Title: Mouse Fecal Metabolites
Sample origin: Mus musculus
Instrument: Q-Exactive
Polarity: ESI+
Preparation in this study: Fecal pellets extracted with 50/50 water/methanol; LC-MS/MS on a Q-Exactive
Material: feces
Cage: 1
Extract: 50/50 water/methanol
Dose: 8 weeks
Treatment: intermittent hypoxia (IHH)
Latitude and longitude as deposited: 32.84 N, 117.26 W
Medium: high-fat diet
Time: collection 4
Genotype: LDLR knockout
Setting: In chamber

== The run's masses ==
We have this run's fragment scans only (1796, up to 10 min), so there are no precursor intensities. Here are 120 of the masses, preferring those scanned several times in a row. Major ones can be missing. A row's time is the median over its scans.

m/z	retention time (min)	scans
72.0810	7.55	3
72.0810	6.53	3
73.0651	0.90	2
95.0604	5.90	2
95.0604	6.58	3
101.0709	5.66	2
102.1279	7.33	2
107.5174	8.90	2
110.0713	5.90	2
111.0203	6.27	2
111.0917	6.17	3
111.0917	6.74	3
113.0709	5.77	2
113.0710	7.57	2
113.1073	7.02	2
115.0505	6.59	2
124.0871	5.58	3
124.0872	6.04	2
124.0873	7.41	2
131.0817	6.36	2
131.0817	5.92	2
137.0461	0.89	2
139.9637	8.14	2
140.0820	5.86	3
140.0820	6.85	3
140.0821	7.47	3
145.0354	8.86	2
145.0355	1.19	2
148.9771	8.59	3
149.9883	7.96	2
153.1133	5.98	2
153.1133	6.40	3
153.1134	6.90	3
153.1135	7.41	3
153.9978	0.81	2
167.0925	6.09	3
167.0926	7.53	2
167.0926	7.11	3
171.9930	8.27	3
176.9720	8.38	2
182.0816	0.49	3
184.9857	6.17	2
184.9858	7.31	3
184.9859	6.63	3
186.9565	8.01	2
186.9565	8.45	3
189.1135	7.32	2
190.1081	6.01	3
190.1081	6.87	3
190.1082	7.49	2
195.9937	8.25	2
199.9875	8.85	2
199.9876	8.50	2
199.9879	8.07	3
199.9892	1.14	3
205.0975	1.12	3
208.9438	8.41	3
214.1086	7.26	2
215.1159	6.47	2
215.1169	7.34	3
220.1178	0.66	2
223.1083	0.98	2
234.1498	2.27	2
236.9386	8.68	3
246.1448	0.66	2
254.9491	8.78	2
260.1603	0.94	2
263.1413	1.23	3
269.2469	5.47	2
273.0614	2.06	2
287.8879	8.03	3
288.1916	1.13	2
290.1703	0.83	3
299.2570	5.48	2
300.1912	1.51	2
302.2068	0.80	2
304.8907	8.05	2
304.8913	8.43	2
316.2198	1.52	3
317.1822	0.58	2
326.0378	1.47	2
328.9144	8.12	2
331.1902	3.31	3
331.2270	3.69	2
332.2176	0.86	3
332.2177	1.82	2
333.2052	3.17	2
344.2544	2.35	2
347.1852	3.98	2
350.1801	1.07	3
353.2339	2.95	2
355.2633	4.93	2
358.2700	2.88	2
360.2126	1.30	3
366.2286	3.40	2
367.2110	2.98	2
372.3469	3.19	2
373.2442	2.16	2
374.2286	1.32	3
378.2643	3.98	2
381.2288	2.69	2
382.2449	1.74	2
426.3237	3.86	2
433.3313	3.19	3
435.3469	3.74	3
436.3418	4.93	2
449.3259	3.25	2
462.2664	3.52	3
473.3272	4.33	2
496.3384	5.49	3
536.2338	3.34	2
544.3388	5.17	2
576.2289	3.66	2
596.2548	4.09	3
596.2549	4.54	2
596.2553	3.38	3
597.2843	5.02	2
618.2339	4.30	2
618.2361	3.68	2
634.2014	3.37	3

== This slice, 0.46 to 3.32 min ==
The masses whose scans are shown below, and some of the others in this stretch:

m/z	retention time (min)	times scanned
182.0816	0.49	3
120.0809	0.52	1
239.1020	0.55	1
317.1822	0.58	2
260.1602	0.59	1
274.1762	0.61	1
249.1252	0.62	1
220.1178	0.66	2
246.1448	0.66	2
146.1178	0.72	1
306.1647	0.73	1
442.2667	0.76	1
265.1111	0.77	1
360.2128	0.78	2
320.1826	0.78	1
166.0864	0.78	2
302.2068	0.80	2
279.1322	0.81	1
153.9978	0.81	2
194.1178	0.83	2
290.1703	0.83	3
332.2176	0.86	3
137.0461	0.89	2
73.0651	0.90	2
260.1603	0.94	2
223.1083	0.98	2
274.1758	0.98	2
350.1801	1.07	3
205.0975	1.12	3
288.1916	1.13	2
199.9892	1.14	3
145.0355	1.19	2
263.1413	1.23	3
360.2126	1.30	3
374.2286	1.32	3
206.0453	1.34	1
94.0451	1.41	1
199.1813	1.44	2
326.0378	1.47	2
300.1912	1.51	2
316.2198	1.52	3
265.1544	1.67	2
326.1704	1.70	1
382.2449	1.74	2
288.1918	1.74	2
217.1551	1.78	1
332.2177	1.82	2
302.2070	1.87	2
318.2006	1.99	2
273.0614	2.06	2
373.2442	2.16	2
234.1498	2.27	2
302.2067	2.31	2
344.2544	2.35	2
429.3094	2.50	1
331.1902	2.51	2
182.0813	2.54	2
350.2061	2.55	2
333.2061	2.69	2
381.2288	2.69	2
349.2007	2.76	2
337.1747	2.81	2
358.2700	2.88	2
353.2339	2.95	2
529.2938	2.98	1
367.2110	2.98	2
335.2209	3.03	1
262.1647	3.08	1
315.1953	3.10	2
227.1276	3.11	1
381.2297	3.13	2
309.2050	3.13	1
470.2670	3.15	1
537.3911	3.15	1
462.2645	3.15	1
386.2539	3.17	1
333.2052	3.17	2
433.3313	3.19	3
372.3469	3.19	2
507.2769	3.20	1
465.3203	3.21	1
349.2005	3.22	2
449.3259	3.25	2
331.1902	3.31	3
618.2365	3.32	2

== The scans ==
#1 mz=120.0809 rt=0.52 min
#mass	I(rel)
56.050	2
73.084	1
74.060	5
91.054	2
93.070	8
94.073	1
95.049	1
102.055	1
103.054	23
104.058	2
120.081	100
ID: Composition C8H10N+; not identified further.

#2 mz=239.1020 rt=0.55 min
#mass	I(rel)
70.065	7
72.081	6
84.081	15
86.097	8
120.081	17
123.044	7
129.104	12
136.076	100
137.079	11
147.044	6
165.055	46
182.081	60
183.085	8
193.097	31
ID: [M+H]+, C11H14N2O4, C(N)C(=O)NC(Cc1ccc(O)cc1)C(=O)O, Gly-Tyr [level 2]

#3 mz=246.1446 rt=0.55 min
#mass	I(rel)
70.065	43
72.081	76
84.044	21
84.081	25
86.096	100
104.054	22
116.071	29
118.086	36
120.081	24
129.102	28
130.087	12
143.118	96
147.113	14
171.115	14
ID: Ion C10H20N3O4+, likely [M+H]+ of C10H19N3O4; structure open.
Ranked candidates for C10H19N3O4 [M+H]+:
Gly-Leu-Gly, CC(C)CC(NC(=O)CN)C(=O)NCC(=O)O (10%)
Gly-Ile-Gly, CCC(C)C(NC(=O)CN)C(=O)NCC(=O)O (6%)
something else (84%)

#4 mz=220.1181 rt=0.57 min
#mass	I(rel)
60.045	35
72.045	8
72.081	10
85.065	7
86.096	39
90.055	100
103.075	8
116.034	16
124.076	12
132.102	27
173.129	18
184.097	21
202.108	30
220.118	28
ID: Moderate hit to pantothenic acid, CC(C)(CO)C(O)C(=O)NCCC(=O)O; C9H17NO5 as [M+H]+. The formula is firmer than the structure.

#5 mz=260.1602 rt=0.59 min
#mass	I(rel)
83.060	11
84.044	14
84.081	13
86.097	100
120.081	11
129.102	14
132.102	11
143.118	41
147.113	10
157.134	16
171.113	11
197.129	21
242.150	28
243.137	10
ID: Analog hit: Gly-Ile | CCC(C)C(NC(=O)CN)C(=O)O | [M+H]+ | delta +71.0371 | +C3H5NO. Formula C11H21N3O4, [M+H]+. The scaffold is a hypothesis.

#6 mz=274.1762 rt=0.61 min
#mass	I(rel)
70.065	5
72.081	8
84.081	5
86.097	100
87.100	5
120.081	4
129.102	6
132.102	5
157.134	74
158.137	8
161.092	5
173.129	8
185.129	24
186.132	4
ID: Ion C12H24N3O4+, likely [M+H]+ of C12H23N3O4; structure open.
Ranked candidates for C12H23N3O4 [M+H]+:
Ile-Ala-Ala, CCC(C)C(N)C(=O)NC(C)C(=O)NC(C)C(=O)O (15%)
Leu-Ala-Ala, CC(C)CC(N)C(=O)NC(C)C(=O)NC(C)C(=O)O (11%)
something else (74%)

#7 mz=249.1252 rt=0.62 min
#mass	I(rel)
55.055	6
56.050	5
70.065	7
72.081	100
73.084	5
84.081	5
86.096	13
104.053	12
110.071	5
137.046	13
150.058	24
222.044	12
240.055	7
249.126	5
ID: Level 3: C10H20N2O3S | [M+H]+ | CSCCC(NC(=O)C(N)C(C)C)C(=O)O or isomer

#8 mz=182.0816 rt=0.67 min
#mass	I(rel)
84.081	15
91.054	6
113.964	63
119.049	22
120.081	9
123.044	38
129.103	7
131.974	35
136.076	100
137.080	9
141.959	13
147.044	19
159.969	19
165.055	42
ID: C9H11NO3, seen as [M+H]+; assigned to Tyrosine, NC(Cc1ccc(O)cc1)C(=O)O.
Ranked candidates for C9H11NO3 [M+H]+:
Tyrosine, NC(Cc1ccc(O)cc1)C(=O)O (93%)
something else (7%)

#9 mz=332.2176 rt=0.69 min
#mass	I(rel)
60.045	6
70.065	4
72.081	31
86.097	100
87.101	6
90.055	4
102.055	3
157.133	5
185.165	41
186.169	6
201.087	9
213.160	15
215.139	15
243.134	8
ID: Ion C15H30N3O5+, likely [M+H]+ of C15H29N3O5; structure open.
Ranked candidates for C15H29N3O5 [M+H]+:
Leu-Val-Thr, CC(C)CC(N)C(=O)NC(C(=O)NC(C(=O)O)C(C)O)C(C)C (9%)
Ile-Val-Thr, CCC(C)C(N)C(=O)NC(C(=O)NC(C(=O)O)C(C)O)C(C)C (3%)
something else (88%)

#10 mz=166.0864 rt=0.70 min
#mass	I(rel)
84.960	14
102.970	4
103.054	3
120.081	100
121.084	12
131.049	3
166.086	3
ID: Composition C9H12NO2+; not identified further. Likely class: Carboxylic acids and derivatives. Possibly formed in the source.

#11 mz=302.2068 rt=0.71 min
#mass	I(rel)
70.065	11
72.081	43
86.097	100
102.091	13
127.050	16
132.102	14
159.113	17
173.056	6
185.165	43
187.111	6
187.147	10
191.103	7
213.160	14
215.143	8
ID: Ion C14H28N3O4+, likely [M+H]+ of C14H27N3O4; structure open.
Ranked candidates for C14H27N3O4 [M+H]+:
Ile-Val-Ala, CCC(C)C(N)C(=O)NC(C(=O)NC(C)C(=O)O)C(C)C (6%)
Val-Ile-Ala, CCC(C)C(NC(=O)C(N)C(C)C)C(=O)NC(C)C(=O)O (4%)
something else (90%)

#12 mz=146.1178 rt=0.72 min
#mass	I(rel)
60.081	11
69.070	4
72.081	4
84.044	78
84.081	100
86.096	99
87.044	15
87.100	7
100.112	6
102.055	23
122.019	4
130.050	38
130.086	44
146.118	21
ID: Composition C7H16NO2+; not identified further.

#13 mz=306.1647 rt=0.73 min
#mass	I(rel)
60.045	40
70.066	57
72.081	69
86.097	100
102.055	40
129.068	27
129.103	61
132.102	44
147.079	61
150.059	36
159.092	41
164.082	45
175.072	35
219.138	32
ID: Ion C12H24N3O6+, likely [M+H]+ of C12H23N3O6; structure open.
Ranked candidates for C12H23N3O6 [M+H]+:
Ser-Ser-Ile, CCC(C)C(NC(=O)C(CO)NC(=O)C(N)CO)C(=O)O (11%)
Ser-Ser-Leu, CC(C)CC(NC(=O)C(CO)NC(=O)C(N)CO)C(=O)O (7%)
something else (82%)

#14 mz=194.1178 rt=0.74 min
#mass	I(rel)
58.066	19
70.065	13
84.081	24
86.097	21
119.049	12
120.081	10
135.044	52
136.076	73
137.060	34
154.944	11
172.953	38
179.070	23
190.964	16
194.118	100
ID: Composition C11H16NO2+; not identified further.

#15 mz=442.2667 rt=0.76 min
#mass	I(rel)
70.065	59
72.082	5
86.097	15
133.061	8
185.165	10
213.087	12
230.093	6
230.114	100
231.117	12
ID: Ion C20H36N5O6+, likely [M+H]+ of C20H35N5O6; structure open.
Ranked candidates for C20H35N5O6 [M+H]+:
CC(C)CC(N)C(=O)NC(C(=O)N1CCCC1C(=O)NC(CC(N)=O)C(=O)O)C(C)C (in silico) (7%)
CCC(C)C(N)C(=O)NC(C(=O)N1CCCC1C(=O)NC(CC(N)=O)C(=O)O)C(C)C (in silico) (4%)
something else (89%)

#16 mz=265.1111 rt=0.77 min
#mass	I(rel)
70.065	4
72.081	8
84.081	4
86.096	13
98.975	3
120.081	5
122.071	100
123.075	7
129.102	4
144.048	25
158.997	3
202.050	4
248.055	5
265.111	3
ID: Composition C12H17N4OS+; not identified further. Likely class: Diazines.

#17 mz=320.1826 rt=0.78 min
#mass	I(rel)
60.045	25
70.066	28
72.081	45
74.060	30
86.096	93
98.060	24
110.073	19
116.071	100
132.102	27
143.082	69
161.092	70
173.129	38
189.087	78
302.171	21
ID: Ion C13H26N3O6+, likely [M+H]+ of C13H25N3O6; structure open.
Ranked candidates for C13H25N3O6 [M+H]+:
Ser-Thr-Ile, CCC(C)C(NC(=O)C(NC(=O)C(N)CO)C(C)O)C(=O)O (11%)
Ser-Thr-Leu, CC(C)CC(NC(=O)C(NC(=O)C(N)CO)C(C)O)C(=O)O (9%)
something else (80%)

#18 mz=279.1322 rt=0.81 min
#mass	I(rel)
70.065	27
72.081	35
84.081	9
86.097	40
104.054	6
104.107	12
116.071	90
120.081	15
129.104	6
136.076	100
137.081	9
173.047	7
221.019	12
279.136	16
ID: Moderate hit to tyrosyl-proline, NC(Cc1ccc(O)cc1)C(=O)N1CCCC1C(=O)O; C14H18N2O4 as [M+H]+. The formula is firmer than the structure.

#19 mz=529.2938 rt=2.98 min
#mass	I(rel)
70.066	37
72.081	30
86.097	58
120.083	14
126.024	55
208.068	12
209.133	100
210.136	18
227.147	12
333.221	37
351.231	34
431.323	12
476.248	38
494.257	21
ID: Losses from the precursor: H2O + NH3 to 494.257. Ion C26H45N2O7S+, likely [M+NH4]+ of C26H41NO7S; structure open. Likely class: Steroids and steroid derivatives.

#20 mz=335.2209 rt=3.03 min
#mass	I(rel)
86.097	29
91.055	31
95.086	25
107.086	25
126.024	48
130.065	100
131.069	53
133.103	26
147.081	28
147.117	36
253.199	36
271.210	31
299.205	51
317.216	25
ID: By mass alone: 147.117 C11H15+, 130.065 C9H8N+, 95.086 C7H11+, 91.055 C7H7+, 86.097 C5H12N+. Possible markers: 130.065 (indole methylene), 91.055 (benzyl or tropylium), 86.097 (leucine or isoleucine immonium). Formula: undetermined. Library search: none.

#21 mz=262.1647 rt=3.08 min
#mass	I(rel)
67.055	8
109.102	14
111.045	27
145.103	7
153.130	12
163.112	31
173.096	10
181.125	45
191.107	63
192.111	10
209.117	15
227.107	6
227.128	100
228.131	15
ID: Losses from the precursor: H2O + NH3 to 227.128. Best ion formula, uncertain: C12H24NO5+. Another ion of the same compound would help confirm this.

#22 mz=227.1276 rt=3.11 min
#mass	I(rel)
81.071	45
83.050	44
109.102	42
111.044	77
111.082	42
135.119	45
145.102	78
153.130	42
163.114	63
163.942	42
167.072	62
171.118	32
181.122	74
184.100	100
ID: Losses from the precursor: CH2O2 to 181.122, C6H10O4 to 81.071. By mass alone: 83.050 C5H7O+, 81.071 C6H9+. Formula: undetermined. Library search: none.

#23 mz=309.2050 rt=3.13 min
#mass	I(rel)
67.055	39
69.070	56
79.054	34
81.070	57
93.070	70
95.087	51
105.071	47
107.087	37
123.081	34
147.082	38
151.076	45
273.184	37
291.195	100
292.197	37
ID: Composition C18H29O4+; not identified further.

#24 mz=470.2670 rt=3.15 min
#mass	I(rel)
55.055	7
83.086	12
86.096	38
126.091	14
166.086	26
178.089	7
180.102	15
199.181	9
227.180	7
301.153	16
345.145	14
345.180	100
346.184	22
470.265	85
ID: By mass alone: 86.096 C5H12N+, 83.086 C6H11+, 55.055 C4H7+. Possible markers: 86.096 (leucine or isoleucine immonium). Formula: undetermined. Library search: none.

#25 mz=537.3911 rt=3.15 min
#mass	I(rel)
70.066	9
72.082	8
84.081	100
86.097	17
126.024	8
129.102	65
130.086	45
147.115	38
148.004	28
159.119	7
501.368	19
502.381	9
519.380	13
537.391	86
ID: Ion C30H53N2O6+, likely [M+H]+ of C30H52N2O6; structure open.
Ranked candidates for C30H52N2O6 [M+H]+:
Lys-bMCA, CC(CCC(=O)NC(CCCCN)C(=O)O)C1CCC2C3C(O)C(O)C4CC(O)CCC4(C)C3CCC12C (in silico) (7%)
Lys-CA, CC(CCC(=O)NC(CCCCN)C(=O)O)C1CCC2C3C(O)CC4CC(O)CCC4(C)C3CC(O)C12C (5%)
something else (88%)

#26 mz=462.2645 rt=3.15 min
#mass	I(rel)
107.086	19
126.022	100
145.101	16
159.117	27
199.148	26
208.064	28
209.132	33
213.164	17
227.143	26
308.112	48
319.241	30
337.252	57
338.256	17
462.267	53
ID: Composition C26H40NO4S+; not identified further. Possibly formed in the source.

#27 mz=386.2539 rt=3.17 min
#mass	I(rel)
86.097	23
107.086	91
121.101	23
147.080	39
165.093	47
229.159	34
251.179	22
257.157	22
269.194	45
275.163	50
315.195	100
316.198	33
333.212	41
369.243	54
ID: Best ion formula, uncertain: C20H36NO6+. A better scan would help confirm this.

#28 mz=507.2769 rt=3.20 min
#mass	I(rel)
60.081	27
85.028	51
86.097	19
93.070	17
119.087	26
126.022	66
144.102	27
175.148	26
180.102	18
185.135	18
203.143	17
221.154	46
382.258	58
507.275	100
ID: Ion C23H43N2O8S+, likely [M+H]+ of C23H42N2O8S; structure open.
Ranked candidates for C23H42N2O8S [M+H]+:
C[N+](C)(C)CC(CC(=O)[O-])OC(=O)CCCCCCCC=CCCCC(=O)NCCS(=O)(=O)O (in silico) (11%)
something else (89%)

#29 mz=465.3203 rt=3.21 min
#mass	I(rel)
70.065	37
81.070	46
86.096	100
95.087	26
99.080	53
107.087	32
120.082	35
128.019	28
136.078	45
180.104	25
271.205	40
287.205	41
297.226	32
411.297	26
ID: By mass alone: 95.087 C7H11+, 86.096 C5H12N+, 81.070 C6H9+, 70.065 C4H8N+. Possible markers: 86.096 (leucine or isoleucine immonium), 70.065 (proline immonium). Formula: undetermined. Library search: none.

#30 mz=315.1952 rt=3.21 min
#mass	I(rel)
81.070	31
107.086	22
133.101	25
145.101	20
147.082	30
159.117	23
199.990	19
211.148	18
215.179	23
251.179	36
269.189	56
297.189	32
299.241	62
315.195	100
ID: Losses from the precursor: CH2O2 to 269.189, CH2O2 + H2O to 251.179. Composition C20H27O3+; not identified further.
Ranked candidates for C20H28O4 [M+H-H2O]+:
CC(C)(O)c1ccc2c(c1)C(O)CC1C(C)(C(=O)O)CCCC21C (16%)
something else (84%)

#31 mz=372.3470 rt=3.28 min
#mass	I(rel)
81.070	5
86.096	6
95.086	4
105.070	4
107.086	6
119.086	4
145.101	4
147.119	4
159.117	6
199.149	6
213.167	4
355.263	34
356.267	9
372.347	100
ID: Best ion formula, uncertain: C22H46NO3+. A better scan would help confirm this.

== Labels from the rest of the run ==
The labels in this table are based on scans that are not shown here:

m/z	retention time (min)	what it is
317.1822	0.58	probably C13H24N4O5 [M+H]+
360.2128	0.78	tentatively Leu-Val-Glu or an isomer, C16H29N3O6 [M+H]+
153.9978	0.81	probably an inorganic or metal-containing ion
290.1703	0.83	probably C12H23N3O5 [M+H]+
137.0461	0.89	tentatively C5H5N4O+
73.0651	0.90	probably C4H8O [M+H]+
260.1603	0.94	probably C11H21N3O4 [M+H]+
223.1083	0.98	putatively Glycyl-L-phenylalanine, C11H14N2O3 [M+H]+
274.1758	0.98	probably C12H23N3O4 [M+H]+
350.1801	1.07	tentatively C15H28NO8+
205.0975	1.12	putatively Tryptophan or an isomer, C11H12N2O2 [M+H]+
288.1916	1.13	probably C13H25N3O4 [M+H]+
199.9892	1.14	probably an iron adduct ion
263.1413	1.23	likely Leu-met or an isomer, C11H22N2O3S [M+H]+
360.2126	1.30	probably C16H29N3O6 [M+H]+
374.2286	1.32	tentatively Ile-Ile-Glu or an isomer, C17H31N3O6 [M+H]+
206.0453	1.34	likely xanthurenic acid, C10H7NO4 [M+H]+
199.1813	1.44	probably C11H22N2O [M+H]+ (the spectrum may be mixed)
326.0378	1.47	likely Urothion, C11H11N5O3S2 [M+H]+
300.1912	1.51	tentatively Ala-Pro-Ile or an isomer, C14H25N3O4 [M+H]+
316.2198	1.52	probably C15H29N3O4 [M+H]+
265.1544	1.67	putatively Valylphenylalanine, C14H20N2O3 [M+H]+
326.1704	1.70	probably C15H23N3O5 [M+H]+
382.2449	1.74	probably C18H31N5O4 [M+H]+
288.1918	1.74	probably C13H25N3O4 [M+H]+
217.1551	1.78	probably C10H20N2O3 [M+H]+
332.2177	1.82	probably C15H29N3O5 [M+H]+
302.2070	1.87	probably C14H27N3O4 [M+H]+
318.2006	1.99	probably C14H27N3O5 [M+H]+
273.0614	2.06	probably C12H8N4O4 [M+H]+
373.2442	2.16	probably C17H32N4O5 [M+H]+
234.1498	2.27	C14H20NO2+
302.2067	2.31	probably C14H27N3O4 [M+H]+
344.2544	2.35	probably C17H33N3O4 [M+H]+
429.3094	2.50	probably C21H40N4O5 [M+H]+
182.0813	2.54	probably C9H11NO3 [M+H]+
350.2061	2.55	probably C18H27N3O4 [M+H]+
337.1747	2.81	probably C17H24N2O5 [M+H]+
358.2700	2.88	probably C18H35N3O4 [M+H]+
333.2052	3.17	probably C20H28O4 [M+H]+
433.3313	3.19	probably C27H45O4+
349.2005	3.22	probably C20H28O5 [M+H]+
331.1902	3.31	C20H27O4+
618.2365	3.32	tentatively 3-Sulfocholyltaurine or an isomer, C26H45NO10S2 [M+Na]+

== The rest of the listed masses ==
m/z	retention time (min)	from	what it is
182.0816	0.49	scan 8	Tyrosine, C9H11NO3 [M+H]+
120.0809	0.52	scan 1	C8H10N+
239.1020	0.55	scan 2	putatively Gly-Tyr, C11H14N2O4 [M+H]+
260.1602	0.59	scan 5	probably C11H21N3O4 [M+H]+
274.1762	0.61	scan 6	probably C12H23N3O4 [M+H]+
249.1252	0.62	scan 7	tentatively CSCCC(NC(=O)C(N)C(C)C)C(=O)O or an isomer, C10H20N2O3S [M+H]+
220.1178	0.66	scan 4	tentatively pantothenic acid or an isomer, C9H17NO5 [M+H]+
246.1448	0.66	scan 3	probably C10H19N3O4 [M+H]+
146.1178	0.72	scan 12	C7H16NO2+
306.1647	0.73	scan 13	probably C12H23N3O6 [M+H]+
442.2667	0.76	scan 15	probably C20H35N5O6 [M+H]+
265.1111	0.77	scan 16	C12H17N4OS+
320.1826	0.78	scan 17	probably C13H25N3O6 [M+H]+
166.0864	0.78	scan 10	C9H12NO2+
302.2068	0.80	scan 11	probably C14H27N3O4 [M+H]+
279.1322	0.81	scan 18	tentatively tyrosyl-proline or an isomer, C14H18N2O4 [M+H]+
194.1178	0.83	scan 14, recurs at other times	C11H16NO2+ (perhaps background, or a peak's tail)
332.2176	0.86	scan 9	probably C15H29N3O5 [M+H]+
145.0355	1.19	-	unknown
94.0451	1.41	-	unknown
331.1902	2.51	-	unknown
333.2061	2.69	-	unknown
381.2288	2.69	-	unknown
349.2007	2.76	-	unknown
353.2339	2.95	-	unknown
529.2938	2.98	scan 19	probably C26H41NO7S [M+NH4]+
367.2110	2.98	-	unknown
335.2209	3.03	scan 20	unknown
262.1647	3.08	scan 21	tentatively C12H24NO5+
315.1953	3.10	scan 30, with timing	probably [M+H-H2O]+ of the molecule that gives 333.2052 (C20H28O4)
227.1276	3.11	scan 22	unknown
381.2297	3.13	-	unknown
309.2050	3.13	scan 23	C18H29O4+
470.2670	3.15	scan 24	unknown
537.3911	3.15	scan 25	probably C30H52N2O6 [M+H]+
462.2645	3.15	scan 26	probably C26H40NO4S+
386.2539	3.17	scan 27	tentatively C20H36NO6+
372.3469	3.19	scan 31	tentatively C22H46NO3+
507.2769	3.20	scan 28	probably C23H42N2O8S [M+H]+
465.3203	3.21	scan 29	unknown
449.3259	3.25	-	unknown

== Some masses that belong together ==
- At 3.17 min, 2 masses probably come from one molecule, C20H28O4: 333.2052 [M+H]+ and 315.1953 [M+H-H2O]+.